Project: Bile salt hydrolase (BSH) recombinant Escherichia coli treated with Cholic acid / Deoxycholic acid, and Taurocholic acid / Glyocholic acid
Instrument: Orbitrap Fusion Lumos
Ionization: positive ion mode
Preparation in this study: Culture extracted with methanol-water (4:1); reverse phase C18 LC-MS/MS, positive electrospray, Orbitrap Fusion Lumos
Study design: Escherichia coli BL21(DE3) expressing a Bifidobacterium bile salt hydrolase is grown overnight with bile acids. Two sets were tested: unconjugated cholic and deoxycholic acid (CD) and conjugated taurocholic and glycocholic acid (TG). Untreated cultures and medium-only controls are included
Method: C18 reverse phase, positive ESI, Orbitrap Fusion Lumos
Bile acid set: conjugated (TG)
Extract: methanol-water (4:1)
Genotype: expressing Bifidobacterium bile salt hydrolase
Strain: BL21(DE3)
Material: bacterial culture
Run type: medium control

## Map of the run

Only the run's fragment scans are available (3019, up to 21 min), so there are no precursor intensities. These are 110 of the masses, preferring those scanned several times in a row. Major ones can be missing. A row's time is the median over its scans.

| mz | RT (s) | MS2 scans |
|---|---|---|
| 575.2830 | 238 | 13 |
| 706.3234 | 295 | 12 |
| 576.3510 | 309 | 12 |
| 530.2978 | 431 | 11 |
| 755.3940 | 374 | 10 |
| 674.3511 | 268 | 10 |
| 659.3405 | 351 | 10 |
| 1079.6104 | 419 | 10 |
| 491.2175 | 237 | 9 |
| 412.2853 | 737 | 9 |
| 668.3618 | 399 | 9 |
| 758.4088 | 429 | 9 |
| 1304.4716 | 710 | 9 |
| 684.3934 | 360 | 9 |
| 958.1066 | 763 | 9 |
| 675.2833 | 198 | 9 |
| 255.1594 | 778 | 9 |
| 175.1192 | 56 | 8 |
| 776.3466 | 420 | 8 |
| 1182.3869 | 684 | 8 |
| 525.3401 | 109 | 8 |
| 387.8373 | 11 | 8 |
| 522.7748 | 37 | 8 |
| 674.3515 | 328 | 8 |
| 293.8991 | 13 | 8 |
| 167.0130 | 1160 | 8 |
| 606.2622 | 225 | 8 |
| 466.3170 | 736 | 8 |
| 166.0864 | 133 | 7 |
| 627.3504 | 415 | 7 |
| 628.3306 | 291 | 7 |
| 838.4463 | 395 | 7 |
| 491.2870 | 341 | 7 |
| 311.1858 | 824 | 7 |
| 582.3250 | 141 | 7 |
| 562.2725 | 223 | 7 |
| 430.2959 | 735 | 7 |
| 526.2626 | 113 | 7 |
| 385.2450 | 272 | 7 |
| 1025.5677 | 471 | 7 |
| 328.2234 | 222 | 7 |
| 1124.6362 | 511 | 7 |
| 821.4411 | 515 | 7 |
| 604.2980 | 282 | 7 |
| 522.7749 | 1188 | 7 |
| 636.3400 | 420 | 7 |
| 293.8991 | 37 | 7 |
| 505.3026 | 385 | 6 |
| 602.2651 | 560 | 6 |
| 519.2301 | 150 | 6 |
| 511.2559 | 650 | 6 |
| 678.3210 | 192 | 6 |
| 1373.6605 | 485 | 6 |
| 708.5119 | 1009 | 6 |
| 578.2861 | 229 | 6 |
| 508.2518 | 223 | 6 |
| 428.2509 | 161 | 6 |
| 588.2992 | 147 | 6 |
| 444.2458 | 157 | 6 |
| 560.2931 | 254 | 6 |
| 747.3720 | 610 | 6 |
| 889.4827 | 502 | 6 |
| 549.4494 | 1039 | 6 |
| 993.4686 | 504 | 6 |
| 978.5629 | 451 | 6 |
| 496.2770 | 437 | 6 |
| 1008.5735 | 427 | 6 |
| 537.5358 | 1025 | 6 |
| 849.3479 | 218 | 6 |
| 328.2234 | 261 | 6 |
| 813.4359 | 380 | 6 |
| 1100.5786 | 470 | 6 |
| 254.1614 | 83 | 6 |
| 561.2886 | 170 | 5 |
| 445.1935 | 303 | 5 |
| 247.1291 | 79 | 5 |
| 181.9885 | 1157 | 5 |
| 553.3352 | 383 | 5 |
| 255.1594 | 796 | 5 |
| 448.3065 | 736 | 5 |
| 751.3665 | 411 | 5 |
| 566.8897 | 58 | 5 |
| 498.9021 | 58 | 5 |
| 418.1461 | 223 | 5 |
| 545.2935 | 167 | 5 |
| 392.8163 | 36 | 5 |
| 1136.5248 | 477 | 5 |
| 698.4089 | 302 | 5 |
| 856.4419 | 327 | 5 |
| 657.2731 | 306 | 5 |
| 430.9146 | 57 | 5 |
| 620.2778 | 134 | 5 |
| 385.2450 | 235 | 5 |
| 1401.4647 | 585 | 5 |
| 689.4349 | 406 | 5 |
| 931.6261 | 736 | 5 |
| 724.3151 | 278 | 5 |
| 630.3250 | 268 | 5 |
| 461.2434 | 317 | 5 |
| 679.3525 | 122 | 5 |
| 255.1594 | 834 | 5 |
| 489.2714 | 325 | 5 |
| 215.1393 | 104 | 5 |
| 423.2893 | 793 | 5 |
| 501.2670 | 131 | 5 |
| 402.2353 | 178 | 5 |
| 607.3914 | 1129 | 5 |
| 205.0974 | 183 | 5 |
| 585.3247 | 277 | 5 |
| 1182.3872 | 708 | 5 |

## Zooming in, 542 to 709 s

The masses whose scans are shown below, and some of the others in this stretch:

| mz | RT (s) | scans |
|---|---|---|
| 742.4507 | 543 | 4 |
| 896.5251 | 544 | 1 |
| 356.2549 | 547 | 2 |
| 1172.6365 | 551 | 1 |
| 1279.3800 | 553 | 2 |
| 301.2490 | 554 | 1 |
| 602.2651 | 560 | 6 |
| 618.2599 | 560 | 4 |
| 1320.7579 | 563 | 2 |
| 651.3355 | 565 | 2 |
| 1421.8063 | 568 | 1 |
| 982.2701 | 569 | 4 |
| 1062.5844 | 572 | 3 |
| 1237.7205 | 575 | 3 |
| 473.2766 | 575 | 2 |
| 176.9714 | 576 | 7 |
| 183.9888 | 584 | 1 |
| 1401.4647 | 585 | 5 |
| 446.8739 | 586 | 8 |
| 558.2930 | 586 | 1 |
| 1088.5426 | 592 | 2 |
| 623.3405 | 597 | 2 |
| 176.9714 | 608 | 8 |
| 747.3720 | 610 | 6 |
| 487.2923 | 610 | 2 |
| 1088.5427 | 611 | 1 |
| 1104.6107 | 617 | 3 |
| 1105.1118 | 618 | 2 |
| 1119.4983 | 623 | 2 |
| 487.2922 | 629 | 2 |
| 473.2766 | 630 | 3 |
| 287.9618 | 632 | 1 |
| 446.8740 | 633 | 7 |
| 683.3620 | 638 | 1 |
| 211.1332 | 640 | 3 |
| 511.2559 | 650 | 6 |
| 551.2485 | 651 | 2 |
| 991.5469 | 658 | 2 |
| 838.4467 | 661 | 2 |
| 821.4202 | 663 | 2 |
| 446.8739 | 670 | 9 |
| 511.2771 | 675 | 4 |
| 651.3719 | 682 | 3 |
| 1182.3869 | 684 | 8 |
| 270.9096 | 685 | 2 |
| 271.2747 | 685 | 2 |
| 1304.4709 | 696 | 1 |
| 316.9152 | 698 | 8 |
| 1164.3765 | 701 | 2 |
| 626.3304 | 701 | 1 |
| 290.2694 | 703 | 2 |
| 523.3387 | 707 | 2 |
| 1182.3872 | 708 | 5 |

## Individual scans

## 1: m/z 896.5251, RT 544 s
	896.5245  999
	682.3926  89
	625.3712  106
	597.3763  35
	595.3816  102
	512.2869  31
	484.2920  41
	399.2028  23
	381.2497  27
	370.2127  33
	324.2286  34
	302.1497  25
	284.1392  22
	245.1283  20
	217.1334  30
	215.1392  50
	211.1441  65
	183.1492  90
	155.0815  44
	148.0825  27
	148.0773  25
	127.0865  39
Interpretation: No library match. No formula scored well. Low-mass fragments fit 155.0815 C7H11N2O2+, 127.0865 C6H11N2O+.

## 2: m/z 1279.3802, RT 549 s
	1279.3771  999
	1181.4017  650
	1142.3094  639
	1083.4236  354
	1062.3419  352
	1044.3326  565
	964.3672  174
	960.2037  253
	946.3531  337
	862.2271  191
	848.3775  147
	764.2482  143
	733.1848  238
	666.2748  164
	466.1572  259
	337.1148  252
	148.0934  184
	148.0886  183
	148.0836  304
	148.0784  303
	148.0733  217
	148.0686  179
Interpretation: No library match. No formula scored well. Mass differences fit H3PO4 to 1181.4017.

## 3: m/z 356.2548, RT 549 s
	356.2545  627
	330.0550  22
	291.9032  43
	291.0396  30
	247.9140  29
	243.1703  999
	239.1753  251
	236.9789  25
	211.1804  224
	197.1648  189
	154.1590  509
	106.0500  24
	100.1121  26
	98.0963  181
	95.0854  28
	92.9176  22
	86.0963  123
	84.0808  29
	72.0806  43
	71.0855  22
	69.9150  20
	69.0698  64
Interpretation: C18H34N3O4+; most likely C18H33N3O4 as [M+H]+. No structure assigned. (p = 0.80). Likely class: Carboxylic acids and derivatives.
Peaks:
356.2545 = C18H34N3O4+ (precursor)
243.1703 = C12H23N2O3+ (C6H11NO lost)
239.1753 = C13H23N2O2+ (C5H11NO2 lost)
211.1804 = C12H23N2O+ (C6H11NO3 lost)
197.1648 = C11H21N2O+ (C7H13NO3 lost)
154.1590 = C10H20N+
98.0963 = C6H12N+
86.0963 = C5H12N+
72.0806 = C4H10N+
69.0698 = C5H9+

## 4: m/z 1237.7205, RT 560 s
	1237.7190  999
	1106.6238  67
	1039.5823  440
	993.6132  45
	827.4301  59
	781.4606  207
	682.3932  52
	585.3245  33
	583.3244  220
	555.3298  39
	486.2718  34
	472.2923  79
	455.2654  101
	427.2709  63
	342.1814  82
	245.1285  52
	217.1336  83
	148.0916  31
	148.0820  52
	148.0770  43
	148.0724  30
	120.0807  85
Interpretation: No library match. No formula scored well. Low-mass fragments fit 120.0807 C8H10N+. Commonly read as 120.0807 (phenylalanine immonium), though other structures fit.

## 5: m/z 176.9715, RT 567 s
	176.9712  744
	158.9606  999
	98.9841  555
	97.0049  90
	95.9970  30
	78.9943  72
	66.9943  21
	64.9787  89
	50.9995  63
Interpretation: Tentatively Medronic acid, O=P(O)(O)CP(=O)(O)O (CH6O6P2, [M+H]+). (p = 0.65). Likely class: Organic phosphonic acids and derivatives.
Ranked candidates for CH6O6P2 [M+H]+:
Medronic acid, O=P(O)(O)CP(=O)(O)O 0.65
other 0.35
Peaks:
176.9712 = CH7O6P2+ (precursor)
158.9606 = CH5O5P2+ (H2O lost)
97.0049 = CH6O3P+ (HPO3 lost)

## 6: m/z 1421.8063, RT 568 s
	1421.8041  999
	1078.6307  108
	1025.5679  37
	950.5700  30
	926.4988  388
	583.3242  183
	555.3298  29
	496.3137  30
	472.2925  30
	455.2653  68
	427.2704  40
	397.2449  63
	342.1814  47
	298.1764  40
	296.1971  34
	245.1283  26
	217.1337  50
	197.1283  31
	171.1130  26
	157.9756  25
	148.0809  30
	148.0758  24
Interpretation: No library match. No formula scored well. Low-mass fragments fit 171.1130 C8H15N2O2+.

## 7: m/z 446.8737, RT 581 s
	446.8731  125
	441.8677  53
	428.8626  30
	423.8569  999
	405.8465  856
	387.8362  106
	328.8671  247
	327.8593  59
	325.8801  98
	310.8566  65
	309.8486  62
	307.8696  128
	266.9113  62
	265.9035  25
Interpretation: Likely inorganic or metal-containing ion. (p = 0.80)

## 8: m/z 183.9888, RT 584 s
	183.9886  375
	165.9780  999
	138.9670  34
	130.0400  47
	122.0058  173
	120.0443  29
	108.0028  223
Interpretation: Tentatively 2-hydroxysulfanyl-1,3-benzothiazole, OSc1nc2ccccc2s1 (C7H5NOS2, [M+H]+). (p = 0.59).
Ranked candidates for C7H5NOS2 [M+H]+:
2-hydroxysulfanyl-1,3-benzothiazole, OSc1nc2ccccc2s1 0.59
other 0.41
Peaks:
183.9886 = C7H6NOS2+ (precursor)
165.9780 = C7H4NS2+ (H2O lost)
122.0058 = C6H4NS+ (CH2OS lost)
108.0028 = C6H4S+•

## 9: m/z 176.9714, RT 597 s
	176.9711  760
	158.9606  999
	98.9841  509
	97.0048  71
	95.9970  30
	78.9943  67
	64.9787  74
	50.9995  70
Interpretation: Tentatively Medronic acid, O=P(O)(O)CP(=O)(O)O (CH6O6P2, [M+H]+). (p = 0.65). Likely class: Organic phosphonic acids and derivatives.
Ranked candidates for CH6O6P2 [M+H]+:
Medronic acid, O=P(O)(O)CP(=O)(O)O 0.65
other 0.35
Peaks:
176.9711 = CH7O6P2+ (precursor)
158.9606 = CH5O5P2+ (H2O lost)
97.0048 = CH6O3P+ (HPO3 lost)

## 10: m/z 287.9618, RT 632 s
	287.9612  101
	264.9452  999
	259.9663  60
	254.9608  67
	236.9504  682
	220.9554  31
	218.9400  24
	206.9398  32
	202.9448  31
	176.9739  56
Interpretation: Likely inorganic or metal-containing ion. (p = 0.80)

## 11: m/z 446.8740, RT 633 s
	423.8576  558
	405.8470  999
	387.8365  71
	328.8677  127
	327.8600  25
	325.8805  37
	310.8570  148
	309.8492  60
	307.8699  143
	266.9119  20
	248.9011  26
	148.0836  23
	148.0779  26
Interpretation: Likely inorganic or metal-containing ion. (p = 0.80)

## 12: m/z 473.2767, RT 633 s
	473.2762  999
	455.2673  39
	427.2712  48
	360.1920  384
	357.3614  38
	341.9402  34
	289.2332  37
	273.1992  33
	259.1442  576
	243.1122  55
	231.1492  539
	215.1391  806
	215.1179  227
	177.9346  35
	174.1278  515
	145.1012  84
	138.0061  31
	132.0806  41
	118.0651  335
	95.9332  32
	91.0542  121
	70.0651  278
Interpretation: Ion formula probably C25H37N4O5+. (p = 0.71).
Peaks:
473.2762 = C25H37N4O5+ (precursor)
427.2712 = C24H35N4O3+ (CH2O2 lost)
360.1920 = C19H26N3O4+ (C6H11NO lost)
259.1442 = C15H19N2O2+
243.1122 = C14H15N2O2+
231.1492 = C14H19N2O+
215.1391 = C10H19N2O3+
215.1179 = C13H15N2O+
174.1278 = C12H16N+
145.1012 = C11H13+
132.0806 = C9H10N+
118.0651 = C8H8N+
91.0542 = C7H7+
70.0651 = C4H8N+

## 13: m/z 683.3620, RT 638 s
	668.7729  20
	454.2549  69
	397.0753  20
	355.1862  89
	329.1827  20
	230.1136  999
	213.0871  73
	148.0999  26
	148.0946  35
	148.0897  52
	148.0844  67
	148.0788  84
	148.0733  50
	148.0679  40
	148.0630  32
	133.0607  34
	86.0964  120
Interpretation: C31H51N6O11+; most likely C31H50N6O11 as [M+H]+. No structure assigned. This scan alone may not settle the call. (p = 0.78).
Peaks:
454.2549 = C22H36N3O7+
355.1862 = C17H27N2O6+
230.1136 = C9H16N3O4+
213.0871 = C9H13N2O4+
86.0964 = C5H12N+

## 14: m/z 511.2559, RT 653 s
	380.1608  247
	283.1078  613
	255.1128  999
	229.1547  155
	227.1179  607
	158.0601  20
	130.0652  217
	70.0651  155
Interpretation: C27H35N4O6+; most likely C27H34N4O6 as [M+H]+. No structure assigned. (p = 0.96).
Peaks:
380.1608 = C21H22N3O4+ (C6H13NO2 lost)
283.1078 = C16H15N2O3+
255.1128 = C15H15N2O2+
229.1547 = C11H21N2O3+
227.1179 = C14H15N2O+
130.0652 = C9H8N+
70.0651 = C4H8N+

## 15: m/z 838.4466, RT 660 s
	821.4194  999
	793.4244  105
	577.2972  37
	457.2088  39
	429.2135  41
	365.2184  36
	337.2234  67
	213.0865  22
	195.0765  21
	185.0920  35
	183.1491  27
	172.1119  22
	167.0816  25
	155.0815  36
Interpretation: C41H60N9O10+; most likely C41H56N8O10 as [M+NH4]+. No structure assigned. (p = 0.93).
Peaks:
821.4194 = C41H57N8O10+ (NH3 lost)
793.4244 = C40H57N8O9+ (CH3NO lost)
337.2234 = C17H29N4O3+

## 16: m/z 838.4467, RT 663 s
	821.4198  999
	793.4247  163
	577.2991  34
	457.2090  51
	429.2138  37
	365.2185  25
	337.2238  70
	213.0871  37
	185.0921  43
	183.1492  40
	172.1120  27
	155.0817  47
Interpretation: C41H60N9O10+; most likely C41H56N8O10 as [M+NH4]+. No structure assigned. (p = 0.93).
Peaks:
821.4198 = C41H57N8O10+ (NH3 lost)
793.4247 = C40H57N8O9+ (CH3NO lost)
337.2238 = C17H29N4O3+
185.0921 = C8H13N2O3+
155.0817 = C7H11N2O2+

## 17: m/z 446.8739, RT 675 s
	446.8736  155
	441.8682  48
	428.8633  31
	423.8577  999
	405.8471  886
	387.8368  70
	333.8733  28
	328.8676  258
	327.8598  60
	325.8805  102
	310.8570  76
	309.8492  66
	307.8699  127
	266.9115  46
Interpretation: Likely inorganic or metal-containing ion. (p = 0.80)

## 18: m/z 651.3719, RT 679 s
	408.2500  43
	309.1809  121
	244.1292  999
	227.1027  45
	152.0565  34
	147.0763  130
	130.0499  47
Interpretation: C31H51N6O9+; most likely C31H50N6O9 as [M+H]+. No structure assigned. (p = 0.90).
Peaks:
408.2500 = C21H34N3O5+
309.1809 = C16H25N2O4+
244.1292 = C10H18N3O4+
227.1027 = C10H15N2O4+
147.0763 = C5H11N2O3+
130.0499 = C5H8NO3+

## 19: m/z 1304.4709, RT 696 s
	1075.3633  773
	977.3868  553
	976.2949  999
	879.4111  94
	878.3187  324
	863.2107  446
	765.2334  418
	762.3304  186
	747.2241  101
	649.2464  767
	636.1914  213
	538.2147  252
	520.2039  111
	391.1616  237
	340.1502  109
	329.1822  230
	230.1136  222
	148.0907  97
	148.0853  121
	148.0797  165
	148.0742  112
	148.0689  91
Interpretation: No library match. No formula scored well.

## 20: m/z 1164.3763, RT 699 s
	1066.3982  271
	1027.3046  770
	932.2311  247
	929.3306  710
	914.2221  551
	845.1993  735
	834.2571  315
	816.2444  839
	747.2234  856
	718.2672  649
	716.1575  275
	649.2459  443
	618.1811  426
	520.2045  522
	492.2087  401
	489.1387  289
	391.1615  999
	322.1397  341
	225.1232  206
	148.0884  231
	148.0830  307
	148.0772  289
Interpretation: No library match. No formula scored well. Mass differences fit H3PO4 to 1066.3982.

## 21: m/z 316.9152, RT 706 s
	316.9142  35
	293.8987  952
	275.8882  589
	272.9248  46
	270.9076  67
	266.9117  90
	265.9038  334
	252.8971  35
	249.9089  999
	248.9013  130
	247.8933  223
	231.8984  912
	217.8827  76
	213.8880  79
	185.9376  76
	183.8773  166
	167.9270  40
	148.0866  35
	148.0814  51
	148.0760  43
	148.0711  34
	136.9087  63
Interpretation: Likely inorganic or metal-containing ion. (p = 0.80)

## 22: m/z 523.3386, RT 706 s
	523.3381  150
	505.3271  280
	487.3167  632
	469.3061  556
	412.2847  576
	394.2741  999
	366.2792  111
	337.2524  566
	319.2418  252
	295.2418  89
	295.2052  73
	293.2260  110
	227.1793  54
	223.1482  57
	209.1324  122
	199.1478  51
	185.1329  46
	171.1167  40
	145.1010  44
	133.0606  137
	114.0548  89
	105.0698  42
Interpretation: [M+H]+ of C28H46N2O7; probably CC(CCC(=O)NCC(=O)NCC(=O)O)C1CCC2C3C(O)CC4CC(O)CCC4(C)C3CC(O)C12C or a near isomer. (p = 0.84). Likely class: Steroids and steroid derivatives.
Ranked candidates for C28H46N2O7 [M+H]+:
CC(CCC(=O)NCC(=O)NCC(=O)O)C1CCC2C3C(O)CC4CC(O)CCC4(C)C3CC(O)C12C 0.46
other 0.54
Peaks:
523.3381 = C28H47N2O7+ (precursor)
505.3271 = C28H45N2O6+ (H2O lost)
487.3167 = C28H43N2O5+ (2 H2O lost)
469.3061 = C28H41N2O4+ (3 H2O lost)
412.2847 = C26H38NO3+
394.2741 = C26H36NO2+
366.2792 = C25H36NO+
295.2418 = C22H31+
227.1793 = C17H23+
223.1482 = C17H19+
209.1324 = C16H17+
199.1478 = C15H19+
185.1329 = C14H17+
145.1010 = C11H13+
133.0606 = C4H9N2O3+
114.0548 = C5H8NO2+
105.0698 = C8H9+

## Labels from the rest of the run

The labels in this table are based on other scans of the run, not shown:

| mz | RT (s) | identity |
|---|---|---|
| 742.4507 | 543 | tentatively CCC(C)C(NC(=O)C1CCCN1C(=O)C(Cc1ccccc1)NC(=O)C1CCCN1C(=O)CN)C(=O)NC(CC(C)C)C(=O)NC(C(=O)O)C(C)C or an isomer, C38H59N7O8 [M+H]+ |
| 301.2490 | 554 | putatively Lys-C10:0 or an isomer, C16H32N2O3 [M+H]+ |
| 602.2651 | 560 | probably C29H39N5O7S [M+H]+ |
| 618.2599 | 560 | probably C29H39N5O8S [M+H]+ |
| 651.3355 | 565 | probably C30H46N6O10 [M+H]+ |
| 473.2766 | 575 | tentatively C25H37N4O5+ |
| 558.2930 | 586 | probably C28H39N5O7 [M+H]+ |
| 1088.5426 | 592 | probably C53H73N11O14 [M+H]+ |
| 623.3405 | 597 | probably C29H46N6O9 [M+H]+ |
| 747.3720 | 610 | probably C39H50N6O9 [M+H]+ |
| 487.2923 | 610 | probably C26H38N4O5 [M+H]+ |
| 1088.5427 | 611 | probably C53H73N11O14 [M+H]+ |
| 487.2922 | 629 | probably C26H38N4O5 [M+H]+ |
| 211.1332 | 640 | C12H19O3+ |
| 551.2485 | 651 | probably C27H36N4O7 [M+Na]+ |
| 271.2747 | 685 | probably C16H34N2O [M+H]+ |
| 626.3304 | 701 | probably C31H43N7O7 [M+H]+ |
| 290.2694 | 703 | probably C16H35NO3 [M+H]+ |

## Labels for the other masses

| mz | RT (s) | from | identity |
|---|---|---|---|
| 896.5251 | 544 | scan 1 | unassigned |
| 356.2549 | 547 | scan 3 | probably C18H33N3O4 [M+H]+ |
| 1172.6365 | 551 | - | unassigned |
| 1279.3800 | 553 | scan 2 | unassigned |
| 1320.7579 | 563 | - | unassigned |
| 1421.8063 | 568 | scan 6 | unassigned |
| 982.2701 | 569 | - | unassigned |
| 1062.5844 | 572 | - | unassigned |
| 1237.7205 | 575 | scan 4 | unassigned |
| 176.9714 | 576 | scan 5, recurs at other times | tentatively Medronic acid, CH6O6P2 [M+H]+ (perhaps background, or a peak's tail) |
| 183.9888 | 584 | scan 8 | tentatively 2-hydroxysulfanyl-1,3-benzothiazole, C7H5NOS2 [M+H]+, usually a lab contaminant |
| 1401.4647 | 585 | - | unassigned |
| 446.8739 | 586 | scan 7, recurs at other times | probably an inorganic or metal-containing ion (perhaps background, or a peak's tail) |
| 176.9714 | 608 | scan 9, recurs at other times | tentatively Medronic acid, CH6O6P2 [M+H]+ (perhaps background, or a peak's tail) |
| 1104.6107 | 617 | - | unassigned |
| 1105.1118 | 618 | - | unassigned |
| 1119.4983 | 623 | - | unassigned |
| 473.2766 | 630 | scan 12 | tentatively C25H37N4O5+ |
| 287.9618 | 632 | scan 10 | probably an inorganic or metal-containing ion |
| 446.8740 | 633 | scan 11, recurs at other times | probably an inorganic or metal-containing ion (perhaps background, or a peak's tail) |
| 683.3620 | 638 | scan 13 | probably C31H50N6O11 [M+H]+ |
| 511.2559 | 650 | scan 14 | probably C27H34N4O6 [M+H]+ |
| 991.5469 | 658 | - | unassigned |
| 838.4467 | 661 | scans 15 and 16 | probably C41H56N8O10 [M+NH4]+ |
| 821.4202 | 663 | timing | probably [M+H]+ of the molecule that gives 838.4467 (C41H56N8O10) |
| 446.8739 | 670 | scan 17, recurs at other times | probably an inorganic or metal-containing ion (perhaps background, or a peak's tail) |
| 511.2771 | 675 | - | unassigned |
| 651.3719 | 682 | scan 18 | probably C31H50N6O9 [M+H]+ |
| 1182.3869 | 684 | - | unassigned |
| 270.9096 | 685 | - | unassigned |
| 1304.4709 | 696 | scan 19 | unassigned |
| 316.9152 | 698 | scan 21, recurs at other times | probably an inorganic or metal-containing ion (perhaps background, or a peak's tail) |
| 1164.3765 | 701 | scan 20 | unassigned |
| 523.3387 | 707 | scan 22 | likely CC(CCC(=O)NCC(=O)NCC(=O)O)C1CCC2C3C(O)CC4CC(O)CCC4(C)C3CC(O)C12C or an isomer, C28H46N2O7 [M+H]+ |
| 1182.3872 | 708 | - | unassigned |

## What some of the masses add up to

- At 661 s, 2 masses probably come from one molecule, C41H56N8O10: 838.4467 [M+NH4]+ and 821.4202 [M+H]+.